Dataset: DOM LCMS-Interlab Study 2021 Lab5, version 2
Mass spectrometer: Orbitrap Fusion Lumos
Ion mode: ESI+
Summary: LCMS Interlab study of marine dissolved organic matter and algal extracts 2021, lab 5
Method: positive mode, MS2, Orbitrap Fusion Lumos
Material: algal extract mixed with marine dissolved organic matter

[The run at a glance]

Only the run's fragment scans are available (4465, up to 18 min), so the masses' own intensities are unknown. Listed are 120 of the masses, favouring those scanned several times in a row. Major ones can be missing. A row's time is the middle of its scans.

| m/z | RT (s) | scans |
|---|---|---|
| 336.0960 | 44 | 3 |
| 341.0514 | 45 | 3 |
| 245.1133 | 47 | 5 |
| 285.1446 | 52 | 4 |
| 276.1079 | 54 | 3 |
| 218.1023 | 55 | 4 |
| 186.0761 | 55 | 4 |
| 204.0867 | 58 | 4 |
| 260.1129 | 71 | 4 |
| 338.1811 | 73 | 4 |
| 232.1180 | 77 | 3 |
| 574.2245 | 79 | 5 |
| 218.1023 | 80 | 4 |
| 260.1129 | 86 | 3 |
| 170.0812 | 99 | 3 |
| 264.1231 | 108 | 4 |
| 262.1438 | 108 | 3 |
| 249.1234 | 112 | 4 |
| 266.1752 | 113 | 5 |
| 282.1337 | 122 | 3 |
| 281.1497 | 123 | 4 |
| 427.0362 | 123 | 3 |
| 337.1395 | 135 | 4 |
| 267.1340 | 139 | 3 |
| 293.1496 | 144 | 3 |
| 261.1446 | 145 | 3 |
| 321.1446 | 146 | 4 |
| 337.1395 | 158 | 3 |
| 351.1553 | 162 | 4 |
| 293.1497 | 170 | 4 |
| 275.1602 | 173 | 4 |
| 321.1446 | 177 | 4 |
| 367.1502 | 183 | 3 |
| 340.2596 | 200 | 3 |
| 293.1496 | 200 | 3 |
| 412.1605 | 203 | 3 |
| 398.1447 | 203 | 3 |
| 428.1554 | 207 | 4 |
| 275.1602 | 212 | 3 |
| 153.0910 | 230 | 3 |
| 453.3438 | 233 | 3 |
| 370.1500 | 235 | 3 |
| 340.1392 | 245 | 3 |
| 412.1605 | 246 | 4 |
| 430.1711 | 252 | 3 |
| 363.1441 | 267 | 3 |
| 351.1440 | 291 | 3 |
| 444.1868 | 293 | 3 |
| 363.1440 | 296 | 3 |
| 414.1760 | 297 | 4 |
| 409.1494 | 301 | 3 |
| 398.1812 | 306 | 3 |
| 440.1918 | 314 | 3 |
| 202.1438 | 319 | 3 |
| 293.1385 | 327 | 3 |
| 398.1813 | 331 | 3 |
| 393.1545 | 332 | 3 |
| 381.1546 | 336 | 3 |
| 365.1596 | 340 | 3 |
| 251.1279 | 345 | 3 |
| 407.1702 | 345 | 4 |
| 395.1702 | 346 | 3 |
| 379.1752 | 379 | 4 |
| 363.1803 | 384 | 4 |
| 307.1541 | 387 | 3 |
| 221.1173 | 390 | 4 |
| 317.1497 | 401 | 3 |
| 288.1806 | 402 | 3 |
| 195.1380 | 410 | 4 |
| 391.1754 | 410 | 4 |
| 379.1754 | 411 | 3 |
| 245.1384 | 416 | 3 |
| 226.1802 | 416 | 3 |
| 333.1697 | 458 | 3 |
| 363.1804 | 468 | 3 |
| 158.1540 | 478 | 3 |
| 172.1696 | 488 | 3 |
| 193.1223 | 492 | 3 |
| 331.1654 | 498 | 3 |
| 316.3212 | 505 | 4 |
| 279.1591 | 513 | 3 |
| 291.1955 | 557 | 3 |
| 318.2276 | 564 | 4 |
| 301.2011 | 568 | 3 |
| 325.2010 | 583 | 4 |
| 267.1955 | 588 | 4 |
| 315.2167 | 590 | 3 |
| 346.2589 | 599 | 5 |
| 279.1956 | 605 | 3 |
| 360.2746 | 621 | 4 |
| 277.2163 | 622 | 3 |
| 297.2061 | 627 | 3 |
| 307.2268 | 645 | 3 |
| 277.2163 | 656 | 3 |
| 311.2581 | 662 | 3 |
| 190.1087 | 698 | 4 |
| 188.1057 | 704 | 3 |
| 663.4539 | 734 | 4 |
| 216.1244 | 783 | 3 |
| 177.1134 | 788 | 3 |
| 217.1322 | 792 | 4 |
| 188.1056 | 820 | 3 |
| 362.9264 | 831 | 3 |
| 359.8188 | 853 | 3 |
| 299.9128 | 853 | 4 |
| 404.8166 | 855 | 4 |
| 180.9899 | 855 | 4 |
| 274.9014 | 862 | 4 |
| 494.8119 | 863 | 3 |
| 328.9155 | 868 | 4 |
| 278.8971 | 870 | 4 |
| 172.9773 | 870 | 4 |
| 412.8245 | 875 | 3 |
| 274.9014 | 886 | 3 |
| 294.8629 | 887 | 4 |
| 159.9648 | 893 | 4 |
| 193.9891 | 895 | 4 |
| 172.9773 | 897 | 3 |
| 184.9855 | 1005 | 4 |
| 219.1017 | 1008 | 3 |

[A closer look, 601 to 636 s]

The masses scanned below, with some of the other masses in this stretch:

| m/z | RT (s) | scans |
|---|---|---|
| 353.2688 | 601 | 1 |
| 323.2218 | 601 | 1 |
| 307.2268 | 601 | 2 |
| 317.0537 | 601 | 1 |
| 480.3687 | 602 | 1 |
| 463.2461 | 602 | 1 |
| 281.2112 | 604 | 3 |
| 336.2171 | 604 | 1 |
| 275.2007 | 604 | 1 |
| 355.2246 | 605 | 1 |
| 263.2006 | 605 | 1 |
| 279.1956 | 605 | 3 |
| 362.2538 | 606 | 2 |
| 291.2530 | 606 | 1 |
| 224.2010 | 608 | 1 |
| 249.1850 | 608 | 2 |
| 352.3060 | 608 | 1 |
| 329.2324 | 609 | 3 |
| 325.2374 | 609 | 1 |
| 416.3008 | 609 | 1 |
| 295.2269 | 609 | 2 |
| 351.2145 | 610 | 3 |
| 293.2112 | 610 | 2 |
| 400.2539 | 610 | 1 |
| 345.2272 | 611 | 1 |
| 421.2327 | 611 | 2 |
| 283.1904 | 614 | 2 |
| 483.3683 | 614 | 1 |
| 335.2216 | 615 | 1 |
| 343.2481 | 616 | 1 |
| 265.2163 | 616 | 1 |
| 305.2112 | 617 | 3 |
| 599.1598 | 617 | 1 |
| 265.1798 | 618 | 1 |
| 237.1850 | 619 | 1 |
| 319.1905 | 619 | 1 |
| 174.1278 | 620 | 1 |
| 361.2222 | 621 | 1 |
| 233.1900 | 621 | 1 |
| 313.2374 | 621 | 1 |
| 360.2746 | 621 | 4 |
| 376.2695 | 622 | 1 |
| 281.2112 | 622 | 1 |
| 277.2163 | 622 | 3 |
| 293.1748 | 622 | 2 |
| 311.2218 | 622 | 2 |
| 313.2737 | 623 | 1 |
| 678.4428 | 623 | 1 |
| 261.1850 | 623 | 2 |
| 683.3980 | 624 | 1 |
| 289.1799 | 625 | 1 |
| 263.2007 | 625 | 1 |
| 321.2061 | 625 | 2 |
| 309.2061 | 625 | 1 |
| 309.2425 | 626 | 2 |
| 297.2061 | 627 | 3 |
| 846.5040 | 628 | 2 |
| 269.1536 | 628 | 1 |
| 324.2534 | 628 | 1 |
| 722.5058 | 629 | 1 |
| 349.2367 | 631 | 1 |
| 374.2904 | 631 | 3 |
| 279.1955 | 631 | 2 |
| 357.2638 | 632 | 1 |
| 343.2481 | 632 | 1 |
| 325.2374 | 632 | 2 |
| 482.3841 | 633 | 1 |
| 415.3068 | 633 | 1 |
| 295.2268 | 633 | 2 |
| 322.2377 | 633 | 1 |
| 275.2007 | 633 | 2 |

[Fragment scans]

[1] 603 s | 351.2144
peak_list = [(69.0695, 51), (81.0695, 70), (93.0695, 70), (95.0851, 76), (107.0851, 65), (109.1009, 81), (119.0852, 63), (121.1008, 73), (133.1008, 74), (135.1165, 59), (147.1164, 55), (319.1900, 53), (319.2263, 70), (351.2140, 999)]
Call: C18H32NaO5+; most likely C18H32O5 as [M+Na]+. No structure assigned.
Fragment ions:
69.0695: C5H9+
81.0695: C6H9+
93.0695: C7H9+
95.0851: C7H11+
107.0851: C8H11+
109.1009: C8H13+
119.0852: C9H11+
121.1008: C9H13+
133.1008: C10H13+
135.1165: C10H15+
147.1164: C11H15+
351.2140: C18H32NaO5+ (precursor)

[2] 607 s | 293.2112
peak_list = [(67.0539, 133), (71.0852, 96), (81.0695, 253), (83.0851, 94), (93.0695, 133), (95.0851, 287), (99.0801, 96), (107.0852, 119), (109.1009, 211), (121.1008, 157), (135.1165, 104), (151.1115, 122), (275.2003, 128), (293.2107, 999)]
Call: The ion is C18H29O3+. Class: Fatty Acyls.
Fragment ions:
67.0539: C5H7+
71.0852: C5H11+
81.0695: C6H9+
83.0851: C6H11+
93.0695: C7H9+
95.0851: C7H11+
99.0801: C6H11O+
107.0852: C8H11+
109.1009: C8H13+
121.1008: C9H13+
135.1165: C10H15+
151.1115: C10H15O+
275.2003: C18H27O2+ (H2O lost)
293.2107: C18H29O3+ (precursor)

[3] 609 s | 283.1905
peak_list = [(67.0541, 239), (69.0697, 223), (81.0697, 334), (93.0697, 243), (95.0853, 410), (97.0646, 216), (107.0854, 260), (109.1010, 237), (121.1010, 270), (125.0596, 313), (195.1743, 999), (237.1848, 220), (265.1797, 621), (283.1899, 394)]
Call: The ion is C16H27O4+.
Fragment ions:
67.0541: C5H7+
69.0697: C5H9+
81.0697: C6H9+
93.0697: C7H9+
95.0853: C7H11+
97.0646: C6H9O+
107.0854: C8H11+
109.1010: C8H13+
121.1010: C9H13+
125.0596: C7H9O2+
195.1743: C13H23O+ (C3H4O3 lost)
237.1848: C15H25O2+ (CH2O2 lost)
265.1797: C16H25O3+ (H2O lost)
283.1899: C16H27O4+ (precursor)

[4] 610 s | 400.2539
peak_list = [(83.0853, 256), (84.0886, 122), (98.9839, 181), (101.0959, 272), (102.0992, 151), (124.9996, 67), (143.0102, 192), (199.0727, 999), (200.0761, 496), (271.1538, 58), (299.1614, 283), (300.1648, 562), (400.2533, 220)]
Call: [M+H]+ of C18H39O7P, probably Tri(butoxyethyl)phosphate, CCCCOCCOP(=O)(OCCOCCCC)OCCOCCCC. Class: Organic phosphoric acids and derivatives. The selected precursor is its M+1 isotope peak.

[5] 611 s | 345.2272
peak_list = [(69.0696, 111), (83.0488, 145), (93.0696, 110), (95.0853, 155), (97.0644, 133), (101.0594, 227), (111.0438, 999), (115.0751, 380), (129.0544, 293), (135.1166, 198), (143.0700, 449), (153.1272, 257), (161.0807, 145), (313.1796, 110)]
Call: C18H33O6+; most likely C18H32O6 as [M+H]+. No structure assigned. Class: Fatty Acyls.
Fragment ions:
69.0696: C5H9+
83.0488: C5H7O+
93.0696: C7H9+
95.0853: C7H11+
97.0644: C6H9O+
101.0594: C5H9O2+
111.0438: C6H7O2+
115.0751: C6H11O2+
129.0544: C6H9O3+
135.1166: C10H15+
143.0700: C7H11O3+
153.1272: C10H17O+
161.0807: C7H13O4+

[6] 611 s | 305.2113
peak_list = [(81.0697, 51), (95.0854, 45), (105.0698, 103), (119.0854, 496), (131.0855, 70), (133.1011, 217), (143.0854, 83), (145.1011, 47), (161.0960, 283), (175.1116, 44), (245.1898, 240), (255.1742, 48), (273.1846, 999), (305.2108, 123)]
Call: The ion is C19H29O3+.
Possible structures for C19H28O3 [M+H]+ (probability):
CCC=CC=C1C(=O)C=CC1CCCCCCCC(=O)OC: 20%
none of these: 80%
Fragment ions:
81.0697: C6H9+
95.0854: C7H11+
105.0698: C8H9+
119.0854: C9H11+
131.0855: C10H11+
133.1011: C10H13+
143.0854: C11H11+
145.1011: C11H13+
161.0960: C11H13O+
175.1116: C12H15O+
245.1898: C17H25O+ (C2H4O2 lost)
255.1742: C18H23O+
273.1846: C18H25O2+ (CH4O lost)
305.2108: C19H29O3+ (precursor)

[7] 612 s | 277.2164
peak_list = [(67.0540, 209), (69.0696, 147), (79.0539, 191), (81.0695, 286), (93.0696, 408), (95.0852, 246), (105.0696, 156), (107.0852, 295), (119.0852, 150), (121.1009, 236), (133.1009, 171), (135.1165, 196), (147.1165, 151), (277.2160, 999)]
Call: The ion is C18H29O2+.
Fragment ions:
67.0540: C5H7+
69.0696: C5H9+
79.0539: C6H7+
81.0695: C6H9+
93.0696: C7H9+
95.0852: C7H11+
105.0696: C8H9+
107.0852: C8H11+
119.0852: C9H11+
121.1009: C9H13+
133.1009: C10H13+
135.1165: C10H15+
147.1165: C11H15+
277.2160: C18H29O2+ (precursor)

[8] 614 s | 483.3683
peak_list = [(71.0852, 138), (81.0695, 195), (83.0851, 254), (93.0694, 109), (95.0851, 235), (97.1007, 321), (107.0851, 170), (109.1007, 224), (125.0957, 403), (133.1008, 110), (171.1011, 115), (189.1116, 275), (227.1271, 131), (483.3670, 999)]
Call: Tentative formulas, best first: C28H51O6+ 0.88. Top candidate: [M+H]+ of C28H50O6. If C28H51O6+: peaks explained: 227.1271 C12H19O4+, 189.1116 C9H17O4+, 171.1011 C9H15O3+, 133.1008 C10H13+, 125.0957 C8H13O+, 109.1007 C8H13+, 107.0851 C8H11+, 97.1007 C7H13+, 95.0851 C7H11+, 93.0694 C7H9+, 83.0851 C6H11+, 81.0695 C6H9+, 71.0852 C5H11+. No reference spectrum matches.

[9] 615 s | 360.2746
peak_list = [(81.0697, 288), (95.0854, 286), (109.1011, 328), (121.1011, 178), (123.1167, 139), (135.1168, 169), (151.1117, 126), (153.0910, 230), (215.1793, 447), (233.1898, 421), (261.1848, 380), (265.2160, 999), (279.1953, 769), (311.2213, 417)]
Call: The ion is C19H38NO5+.
Fragment ions:
81.0697: C6H9+
95.0854: C7H11+
109.1011: C8H13+
121.1011: C9H13+
123.1167: C9H15+
135.1168: C10H15+
151.1117: C10H15O+
153.0910: C9H13O2+
215.1793: C16H23+
233.1898: C16H25O+
261.1848: C17H25O2+
265.2160: C17H29O2+
279.1953: C17H27O3+
311.2213: C18H31O4+

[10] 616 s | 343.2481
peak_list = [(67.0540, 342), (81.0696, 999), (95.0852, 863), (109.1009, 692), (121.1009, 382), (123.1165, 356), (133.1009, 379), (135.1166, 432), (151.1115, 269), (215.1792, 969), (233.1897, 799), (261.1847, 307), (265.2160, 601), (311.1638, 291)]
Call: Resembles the [M+H]+ spectrum of a known compound (O=C(O)CCCCCCCCCCC(=O)CCCCC(=O)O, m/z 315.2166); the precursor differs by +C2H4. So [M+H]+ of C19H34O5. Treat the relationship as a lead only.
Fragment ions:
67.0540: C5H7+
81.0696: C6H9+
95.0852: C7H11+
109.1009: C8H13+
121.1009: C9H13+
123.1165: C9H15+
133.1009: C10H13+
135.1166: C10H15+
151.1115: C10H15O+
215.1792: C16H23+
233.1897: C16H25O+
261.1847: C17H25O2+

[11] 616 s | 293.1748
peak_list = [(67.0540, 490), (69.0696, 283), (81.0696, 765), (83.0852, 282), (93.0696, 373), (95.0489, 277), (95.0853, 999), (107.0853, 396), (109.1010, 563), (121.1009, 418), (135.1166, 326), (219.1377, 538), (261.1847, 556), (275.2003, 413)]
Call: The ion is C17H25O4+. A better scan would help confirm this.
Fragment ions:
67.0540: C5H7+
69.0696: C5H9+
81.0696: C6H9+
83.0852: C6H11+
93.0696: C7H9+
95.0489: C6H7O+
95.0853: C7H11+
107.0853: C8H11+
109.1010: C8H13+
121.1009: C9H13+
135.1166: C10H15+
219.1377: C14H19O2+ (C3H6O2 lost)

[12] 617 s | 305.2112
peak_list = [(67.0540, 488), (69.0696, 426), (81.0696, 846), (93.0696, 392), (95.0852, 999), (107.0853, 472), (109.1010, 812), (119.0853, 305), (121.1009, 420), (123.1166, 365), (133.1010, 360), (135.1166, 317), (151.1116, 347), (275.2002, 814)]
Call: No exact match. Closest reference: FA 18:3;O2 ([M+H-H2O]+ 293.2111), shifted by +12.0000 (+C). Ion formula C19H29O3+. Treat the relationship as a lead only.
Fragment ions:
67.0540: C5H7+
69.0696: C5H9+
81.0696: C6H9+
93.0696: C7H9+
95.0852: C7H11+
107.0853: C8H11+
109.1010: C8H13+
119.0853: C9H11+
121.1009: C9H13+
123.1166: C9H15+
133.1010: C10H13+
135.1166: C10H15+
151.1116: C10H15O+
275.2002: C18H27O2+ (CH2O lost)

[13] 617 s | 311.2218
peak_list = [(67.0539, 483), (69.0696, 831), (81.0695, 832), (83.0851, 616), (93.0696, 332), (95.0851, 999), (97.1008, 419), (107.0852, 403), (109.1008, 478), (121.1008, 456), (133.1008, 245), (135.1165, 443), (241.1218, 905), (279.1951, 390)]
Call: The ion is C18H31O4+.
Fragment ions:
67.0539: C5H7+
69.0696: C5H9+
81.0695: C6H9+
83.0851: C6H11+
93.0696: C7H9+
95.0851: C7H11+
97.1008: C7H13+
107.0852: C8H11+
109.1008: C8H13+
121.1008: C9H13+
133.1008: C10H13+
135.1165: C10H15+
279.1951: C17H27O3+ (CH4O lost)

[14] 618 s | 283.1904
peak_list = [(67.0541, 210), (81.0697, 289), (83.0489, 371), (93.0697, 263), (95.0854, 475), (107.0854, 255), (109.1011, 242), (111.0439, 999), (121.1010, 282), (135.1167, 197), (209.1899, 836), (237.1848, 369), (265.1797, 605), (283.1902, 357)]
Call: The ion is C16H27O4+.
Fragment ions:
67.0541: C5H7+
81.0697: C6H9+
83.0489: C5H7O+
93.0697: C7H9+
95.0854: C7H11+
107.0854: C8H11+
109.1011: C8H13+
111.0439: C6H7O2+
121.1010: C9H13+
135.1167: C10H15+
209.1899: C14H25O+ (C2H2O3 lost)
237.1848: C15H25O2+ (CH2O2 lost)
265.1797: C16H25O3+ (H2O lost)
283.1902: C16H27O4+ (precursor)

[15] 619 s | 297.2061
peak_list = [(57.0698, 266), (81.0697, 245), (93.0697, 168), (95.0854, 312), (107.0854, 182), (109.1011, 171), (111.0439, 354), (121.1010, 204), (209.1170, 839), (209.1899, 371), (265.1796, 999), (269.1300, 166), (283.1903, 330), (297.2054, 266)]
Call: The ion is C17H29O4+.
Fragment ions:
57.0698: C4H9+
81.0697: C6H9+
93.0697: C7H9+
95.0854: C7H11+
107.0854: C8H11+
109.1011: C8H13+
111.0439: C6H7O2+
121.1010: C9H13+
209.1170: C12H17O3+ (C5H12O lost)
209.1899: C14H25O+ (C3H4O3 lost)
265.1796: C16H25O3+ (CH4O lost)
283.1903: C16H27O4+ (CH2 lost)
297.2054: C17H29O4+ (precursor)

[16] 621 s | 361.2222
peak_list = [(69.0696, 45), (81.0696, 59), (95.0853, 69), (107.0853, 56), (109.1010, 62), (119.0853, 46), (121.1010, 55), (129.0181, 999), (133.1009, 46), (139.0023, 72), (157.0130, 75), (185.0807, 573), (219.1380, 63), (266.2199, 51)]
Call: Tributyl citrate, CCCCOC(=O)CC(O)(CC(=O)OCCCC)C(=O)OCCCC or a close isomer (C18H32O7, [M+H]+). Class: Carboxylic acids and derivatives.
Possible structures for C18H32O7 [M+H]+ (probability):
Tributyl citrate, CCCCOC(=O)CC(O)(CC(=O)OCCCC)C(=O)OCCCC: 28%
tris(2-methylpropyl) 2-hydroxypropane-1,2,3-tricarboxylate, CC(C)COC(=O)CC(O)(CC(=O)OCC(C)C)C(=O)OCC(C)C: 4%
none of these: 68%
Fragment ions:
69.0696: C5H9+
81.0696: C6H9+
95.0853: C7H11+
107.0853: C8H11+
109.1010: C8H13+
119.0853: C9H11+
121.1010: C9H13+
129.0181: C5H5O4+
133.1009: C10H13+
157.0130: C6H5O5+
185.0807: C9H13O4+

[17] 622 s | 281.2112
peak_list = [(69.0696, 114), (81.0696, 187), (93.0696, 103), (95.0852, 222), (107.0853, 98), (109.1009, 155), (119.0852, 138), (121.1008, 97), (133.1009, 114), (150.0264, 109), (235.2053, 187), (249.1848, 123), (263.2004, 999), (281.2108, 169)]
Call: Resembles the [M+H-2H2O]+ spectrum of FA 18:2;O3 (m/z 293.2111); the precursor differs by -C. That gives C17H29O3+. The formula is firmer than the structure.
Fragment ions:
69.0696: C5H9+
81.0696: C6H9+
93.0696: C7H9+
95.0852: C7H11+
107.0853: C8H11+
109.1009: C8H13+
119.0852: C9H11+
121.1008: C9H13+
133.1009: C10H13+
235.2053: C16H27O+ (CH2O2 lost)
263.2004: C17H27O2+ (H2O lost)
281.2108: C17H29O3+ (precursor)

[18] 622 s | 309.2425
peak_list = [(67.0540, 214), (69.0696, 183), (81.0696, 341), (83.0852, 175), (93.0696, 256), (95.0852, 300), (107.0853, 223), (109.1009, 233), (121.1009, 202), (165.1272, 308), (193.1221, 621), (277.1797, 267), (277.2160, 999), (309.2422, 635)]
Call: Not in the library, but it fragments like FA 18:3;O offset by +14.0157 = +CH2. So [M+H]+ of C19H32O3. Treat the relationship as a lead only.
Fragment ions:
67.0540: C5H7+
69.0696: C5H9+
81.0696: C6H9+
83.0852: C6H11+
93.0696: C7H9+
95.0852: C7H11+
107.0853: C8H11+
109.1009: C8H13+
121.1009: C9H13+
165.1272: C11H17O+
277.2160: C18H29O2+ (CH4O lost)
309.2422: C19H33O3+ (precursor)

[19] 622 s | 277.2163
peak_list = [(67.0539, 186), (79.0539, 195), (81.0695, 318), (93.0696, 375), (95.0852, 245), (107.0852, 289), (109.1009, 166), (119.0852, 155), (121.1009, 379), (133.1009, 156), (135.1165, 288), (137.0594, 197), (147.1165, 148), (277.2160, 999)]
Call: The ion is C18H29O2+.
Fragment ions:
67.0539: C5H7+
79.0539: C6H7+
81.0695: C6H9+
93.0696: C7H9+
95.0852: C7H11+
107.0852: C8H11+
109.1009: C8H13+
119.0852: C9H11+
121.1009: C9H13+
133.1009: C10H13+
135.1165: C10H15+
137.0594: C8H9O2+
147.1165: C11H15+
277.2160: C18H29O2+ (precursor)

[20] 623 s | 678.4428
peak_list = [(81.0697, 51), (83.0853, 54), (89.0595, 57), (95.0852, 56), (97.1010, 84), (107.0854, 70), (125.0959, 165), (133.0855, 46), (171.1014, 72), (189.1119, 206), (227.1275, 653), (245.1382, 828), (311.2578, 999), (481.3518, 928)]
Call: C34H64NO12+; most likely C34H60O12 as [M+NH4]+. No structure assigned.
Fragment ions:
81.0697: C6H9+
83.0853: C6H11+
89.0595: C4H9O2+
95.0852: C7H11+
97.1010: C7H13+
107.0854: C8H11+
125.0959: C8H13O+
133.0855: C6H13O3+
171.1014: C9H15O3+
189.1119: C9H17O4+
227.1275: C12H19O4+
245.1382: C12H21O5+
311.2578: C19H35O3+
481.3518: C28H49O6+

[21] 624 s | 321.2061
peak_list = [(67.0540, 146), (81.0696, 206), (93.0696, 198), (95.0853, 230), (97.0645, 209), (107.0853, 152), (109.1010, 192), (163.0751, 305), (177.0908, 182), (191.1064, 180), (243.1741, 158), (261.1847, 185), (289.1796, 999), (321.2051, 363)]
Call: The ion is C19H29O4+.
Fragment ions:
67.0540: C5H7+
81.0696: C6H9+
93.0696: C7H9+
95.0853: C7H11+
97.0645: C6H9O+
107.0853: C8H11+
109.1010: C8H13+
163.0751: C10H11O2+
177.0908: C11H13O2+
191.1064: C12H15O2+
243.1741: C17H23O+ (C2H6O3 lost)
261.1847: C17H25O2+ (C2H4O2 lost)
289.1796: C18H25O3+ (CH4O lost)
321.2051: C19H29O4+ (precursor)

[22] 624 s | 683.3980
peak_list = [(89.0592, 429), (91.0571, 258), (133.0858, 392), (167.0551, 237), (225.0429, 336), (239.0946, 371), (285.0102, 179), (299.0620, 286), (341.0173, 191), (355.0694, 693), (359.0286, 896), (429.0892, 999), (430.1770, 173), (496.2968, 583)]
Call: Appears at about the same time as scan 20, and together they fit one molecule, C34H60O12, as [M+NH4]+ there and [M+Na]+ here. So this ion is probably C34H60NaO12+.

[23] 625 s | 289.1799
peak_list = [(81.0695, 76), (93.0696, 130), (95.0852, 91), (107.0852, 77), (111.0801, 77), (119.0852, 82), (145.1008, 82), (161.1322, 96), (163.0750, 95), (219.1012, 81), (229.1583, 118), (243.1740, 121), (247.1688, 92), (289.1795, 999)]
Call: The ion is C18H25O3+.
Fragment ions:
81.0695: C6H9+
93.0696: C7H9+
95.0852: C7H11+
107.0852: C8H11+
111.0801: C7H11O+
119.0852: C9H11+
145.1008: C11H13+
161.1322: C12H17+
163.0750: C10H11O2+
219.1012: C13H15O3+ (C5H10 lost)
229.1583: C16H21O+ (C2H4O2 lost)
243.1740: C17H23O+ (CH2O2 lost)
247.1688: C16H23O2+ (C2H2O lost)
289.1795: C18H25O3+ (precursor)

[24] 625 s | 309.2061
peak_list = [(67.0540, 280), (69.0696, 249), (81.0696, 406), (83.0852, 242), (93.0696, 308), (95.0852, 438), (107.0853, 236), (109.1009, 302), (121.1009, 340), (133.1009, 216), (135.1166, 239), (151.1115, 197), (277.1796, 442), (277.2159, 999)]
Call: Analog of FA 18:3;O; mass difference +13.9793, +O -H2. Ion C18H29O4+, neutral C18H28O4. Treat the relationship as a lead only.
Fragment ions:
67.0540: C5H7+
69.0696: C5H9+
81.0696: C6H9+
83.0852: C6H11+
93.0696: C7H9+
95.0852: C7H11+
107.0853: C8H11+
109.1009: C8H13+
121.1009: C9H13+
133.1009: C10H13+
135.1166: C10H15+
151.1115: C10H15O+

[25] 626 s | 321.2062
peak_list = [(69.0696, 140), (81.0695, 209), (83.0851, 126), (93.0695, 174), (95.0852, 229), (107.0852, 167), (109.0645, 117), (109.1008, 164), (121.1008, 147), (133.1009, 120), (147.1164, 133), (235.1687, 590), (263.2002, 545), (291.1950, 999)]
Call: The ion is C19H29O4+.
Fragment ions:
69.0696: C5H9+
81.0695: C6H9+
83.0851: C6H11+
93.0695: C7H9+
95.0852: C7H11+
107.0852: C8H11+
109.0645: C7H9O+
109.1008: C8H13+
121.1008: C9H13+
133.1009: C10H13+
147.1164: C11H15+
235.1687: C15H23O2+ (C4H6O2 lost)
263.2002: C17H27O2+ (C2H2O2 lost)
291.1950: C18H27O3+ (CH2O lost)

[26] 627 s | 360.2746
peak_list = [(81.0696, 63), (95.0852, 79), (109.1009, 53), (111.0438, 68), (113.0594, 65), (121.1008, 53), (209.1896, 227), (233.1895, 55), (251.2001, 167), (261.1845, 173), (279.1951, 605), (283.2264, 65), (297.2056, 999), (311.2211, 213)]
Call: The ion is C19H38NO5+.
Fragment ions:
81.0696: C6H9+
95.0852: C7H11+
109.1009: C8H13+
111.0438: C6H7O2+
113.0594: C6H9O2+
121.1008: C9H13+
209.1896: C14H25O+
233.1895: C16H25O+
251.2001: C16H27O2+
261.1845: C17H25O2+
279.1951: C17H27O3+
283.2264: C17H31O3+ (C2H7NO2 lost)
297.2056: C17H29O4+
311.2211: C18H31O4+

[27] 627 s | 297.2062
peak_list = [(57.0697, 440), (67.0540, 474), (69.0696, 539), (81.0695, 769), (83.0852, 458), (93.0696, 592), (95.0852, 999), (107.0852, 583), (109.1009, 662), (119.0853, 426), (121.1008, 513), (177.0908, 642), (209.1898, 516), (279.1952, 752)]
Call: The ion is C17H29O4+.
Fragment ions:
57.0697: C4H9+
67.0540: C5H7+
69.0696: C5H9+
81.0695: C6H9+
83.0852: C6H11+
93.0696: C7H9+
95.0852: C7H11+
107.0852: C8H11+
109.1009: C8H13+
119.0853: C9H11+
121.1008: C9H13+
209.1898: C14H25O+ (C3H4O3 lost)
279.1952: C17H27O3+ (H2O lost)

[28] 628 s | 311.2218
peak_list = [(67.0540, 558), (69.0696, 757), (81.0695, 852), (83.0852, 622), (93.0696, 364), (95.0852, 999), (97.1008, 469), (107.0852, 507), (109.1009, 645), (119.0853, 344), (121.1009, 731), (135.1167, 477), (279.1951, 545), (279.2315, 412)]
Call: The ion is C18H31O4+.
Fragment ions:
67.0540: C5H7+
69.0696: C5H9+
81.0695: C6H9+
83.0852: C6H11+
93.0696: C7H9+
95.0852: C7H11+
97.1008: C7H13+
107.0852: C8H11+
109.1009: C8H13+
119.0853: C9H11+
121.1009: C9H13+
135.1167: C10H15+
279.1951: C17H27O3+ (CH4O lost)

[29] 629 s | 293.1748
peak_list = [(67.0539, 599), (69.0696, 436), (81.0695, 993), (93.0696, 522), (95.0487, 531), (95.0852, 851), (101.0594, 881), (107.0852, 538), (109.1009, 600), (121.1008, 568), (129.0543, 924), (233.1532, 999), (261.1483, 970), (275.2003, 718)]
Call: The ion is C17H25O4+. Possibly formed in the source.
Fragment ions:
67.0539: C5H7+
69.0696: C5H9+
81.0695: C6H9+
93.0696: C7H9+
95.0487: C6H7O+
95.0852: C7H11+
101.0594: C5H9O2+
107.0852: C8H11+
109.1009: C8H13+
121.1008: C9H13+
129.0543: C6H9O3+
233.1532: C15H21O2+ (C2H4O2 lost)
261.1483: C16H21O3+ (CH4O lost)

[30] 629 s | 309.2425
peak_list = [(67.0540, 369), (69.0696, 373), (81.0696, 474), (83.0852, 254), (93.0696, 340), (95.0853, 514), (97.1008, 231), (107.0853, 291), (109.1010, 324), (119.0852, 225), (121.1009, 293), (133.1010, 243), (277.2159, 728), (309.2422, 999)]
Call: The ion is C19H33O3+. Class: Fatty Acyls.
Fragment ions:
67.0540: C5H7+
69.0696: C5H9+
81.0696: C6H9+
83.0852: C6H11+
93.0696: C7H9+
95.0853: C7H11+
97.1008: C7H13+
107.0853: C8H11+
109.1010: C8H13+
119.0852: C9H11+
121.1009: C9H13+
133.1010: C10H13+
277.2159: C18H29O2+ (CH4O lost)
309.2422: C19H33O3+ (precursor)

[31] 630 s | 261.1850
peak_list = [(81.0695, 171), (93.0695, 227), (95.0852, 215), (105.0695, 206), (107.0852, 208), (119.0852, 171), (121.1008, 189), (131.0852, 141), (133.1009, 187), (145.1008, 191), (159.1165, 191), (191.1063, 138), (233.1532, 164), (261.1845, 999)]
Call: The ion is C17H25O2+.
Fragment ions:
81.0695: C6H9+
93.0695: C7H9+
95.0852: C7H11+
105.0695: C8H9+
107.0852: C8H11+
119.0852: C9H11+
121.1008: C9H13+
131.0852: C10H11+
133.1009: C10H13+
145.1008: C11H13+
159.1165: C12H15+
191.1063: C12H15O2+ (C5H10 lost)
233.1532: C15H21O2+ (C2H4 lost)
261.1845: C17H25O2+ (precursor)

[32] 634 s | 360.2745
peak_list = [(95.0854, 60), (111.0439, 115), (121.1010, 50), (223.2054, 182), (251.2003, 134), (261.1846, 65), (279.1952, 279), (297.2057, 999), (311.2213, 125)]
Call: C19H38NO5+; most likely C19H34O5 as [M+NH4]+. No structure assigned.
Fragment ions:
95.0854: C7H11+
111.0439: C6H7O2+
121.1010: C9H13+
223.2054: C15H27O+
251.2003: C16H27O2+
261.1846: C17H25O2+
279.1952: C17H27O3+
297.2057: C17H29O4+
311.2213: C18H31O4+

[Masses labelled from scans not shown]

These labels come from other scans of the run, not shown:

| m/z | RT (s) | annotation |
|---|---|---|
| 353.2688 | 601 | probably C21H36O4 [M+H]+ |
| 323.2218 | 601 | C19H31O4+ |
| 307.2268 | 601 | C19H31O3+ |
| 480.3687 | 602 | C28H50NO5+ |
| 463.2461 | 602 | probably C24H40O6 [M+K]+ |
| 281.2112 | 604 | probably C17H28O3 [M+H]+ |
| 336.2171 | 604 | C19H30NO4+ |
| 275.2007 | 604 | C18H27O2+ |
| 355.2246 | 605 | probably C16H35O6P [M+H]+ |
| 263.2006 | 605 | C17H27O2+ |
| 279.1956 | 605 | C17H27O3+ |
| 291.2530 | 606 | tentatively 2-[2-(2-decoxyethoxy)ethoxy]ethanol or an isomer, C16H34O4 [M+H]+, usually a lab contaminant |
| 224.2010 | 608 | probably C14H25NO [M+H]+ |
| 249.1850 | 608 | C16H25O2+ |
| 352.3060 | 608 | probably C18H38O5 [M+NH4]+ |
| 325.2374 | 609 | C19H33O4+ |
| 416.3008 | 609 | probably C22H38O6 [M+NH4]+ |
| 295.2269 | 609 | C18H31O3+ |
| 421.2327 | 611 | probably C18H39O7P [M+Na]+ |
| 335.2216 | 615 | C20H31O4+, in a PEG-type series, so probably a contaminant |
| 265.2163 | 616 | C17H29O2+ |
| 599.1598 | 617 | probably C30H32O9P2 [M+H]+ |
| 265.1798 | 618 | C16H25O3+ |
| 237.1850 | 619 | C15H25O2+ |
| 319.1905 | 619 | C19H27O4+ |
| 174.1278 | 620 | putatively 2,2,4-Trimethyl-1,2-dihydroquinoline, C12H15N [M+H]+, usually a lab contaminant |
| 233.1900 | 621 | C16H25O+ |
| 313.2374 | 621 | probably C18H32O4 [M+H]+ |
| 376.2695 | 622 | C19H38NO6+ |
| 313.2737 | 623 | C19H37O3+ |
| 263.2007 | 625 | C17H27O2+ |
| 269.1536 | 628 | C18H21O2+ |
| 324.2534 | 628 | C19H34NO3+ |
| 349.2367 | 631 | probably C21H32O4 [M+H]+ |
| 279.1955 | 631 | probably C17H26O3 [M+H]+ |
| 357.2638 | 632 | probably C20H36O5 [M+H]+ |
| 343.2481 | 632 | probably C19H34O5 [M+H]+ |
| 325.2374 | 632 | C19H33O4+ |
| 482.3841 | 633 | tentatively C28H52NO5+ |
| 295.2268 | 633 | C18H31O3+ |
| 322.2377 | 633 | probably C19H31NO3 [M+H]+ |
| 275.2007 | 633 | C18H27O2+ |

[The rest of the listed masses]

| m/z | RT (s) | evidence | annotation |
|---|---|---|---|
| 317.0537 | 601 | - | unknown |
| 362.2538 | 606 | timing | probably [M+NH4]+ of the molecule that gives 345.2272 (C18H32O6) |
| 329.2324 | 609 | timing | probably [M+H]+ of the molecule that gives 351.2145 (C18H32O5) |
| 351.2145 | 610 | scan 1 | probably C18H32O5 [M+Na]+ |
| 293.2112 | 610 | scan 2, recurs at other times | C18H29O3+ (perhaps background, or a peak's tail) |
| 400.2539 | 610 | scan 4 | perhaps an isotope peak of C18H40O7P+ |
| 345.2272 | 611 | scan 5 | probably C18H32O6 [M+H]+ |
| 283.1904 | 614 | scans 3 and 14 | C16H27O4+ |
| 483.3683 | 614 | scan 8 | unknown |
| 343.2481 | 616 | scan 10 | probably C19H34O5 [M+H]+ |
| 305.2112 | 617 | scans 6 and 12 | C19H29O3+ |
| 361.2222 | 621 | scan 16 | Tributyl citrate or an isomer, C18H32O7 [M+H]+, usually a lab contaminant |
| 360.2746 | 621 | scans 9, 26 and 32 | probably C19H34O5 [M+NH4]+ |
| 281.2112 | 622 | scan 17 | C17H29O3+ |
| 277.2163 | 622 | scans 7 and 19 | C18H29O2+ |
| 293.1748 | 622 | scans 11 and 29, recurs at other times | probably C17H25O4+ (perhaps background, or a peak's tail) |
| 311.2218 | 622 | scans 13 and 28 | C18H31O4+ |
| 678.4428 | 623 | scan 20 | probably C34H60O12 [M+NH4]+ |
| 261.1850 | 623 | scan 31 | C17H25O2+ |
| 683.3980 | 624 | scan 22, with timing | probably [M+Na]+ of the molecule that gives 678.4428 (C34H60O12) |
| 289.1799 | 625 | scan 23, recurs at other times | C18H25O3+ (perhaps background, or a peak's tail) |
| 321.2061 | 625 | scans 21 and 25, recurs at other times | C19H29O4+ (perhaps background, or a peak's tail) |
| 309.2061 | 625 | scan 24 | C18H29O4+ |
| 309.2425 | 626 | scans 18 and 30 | probably C19H32O3 [M+H]+ |
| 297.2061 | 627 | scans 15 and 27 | C17H29O4+ |
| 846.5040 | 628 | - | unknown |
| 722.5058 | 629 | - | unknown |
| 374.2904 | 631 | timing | probably [M+NH4]+ of the molecule that gives 357.2638 (C20H36O5) |
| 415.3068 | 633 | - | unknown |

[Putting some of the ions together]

- At 610 s, 2 masses probably come from one molecule, C18H32O5: 351.2145 [M+Na]+ and 329.2324 [M+H]+.
- At 611 s, 2 masses probably come from one molecule, C18H32O6: 345.2272 [M+H]+ and 362.2538 [M+NH4]+.
- At 623 s, 2 masses probably come from one molecule, C34H60O12: 678.4428 [M+NH4]+ and 683.3980 [M+Na]+.
- At 632 s, 2 masses probably come from one molecule, C20H36O5: 357.2638 [M+H]+ and 374.2904 [M+NH4]+.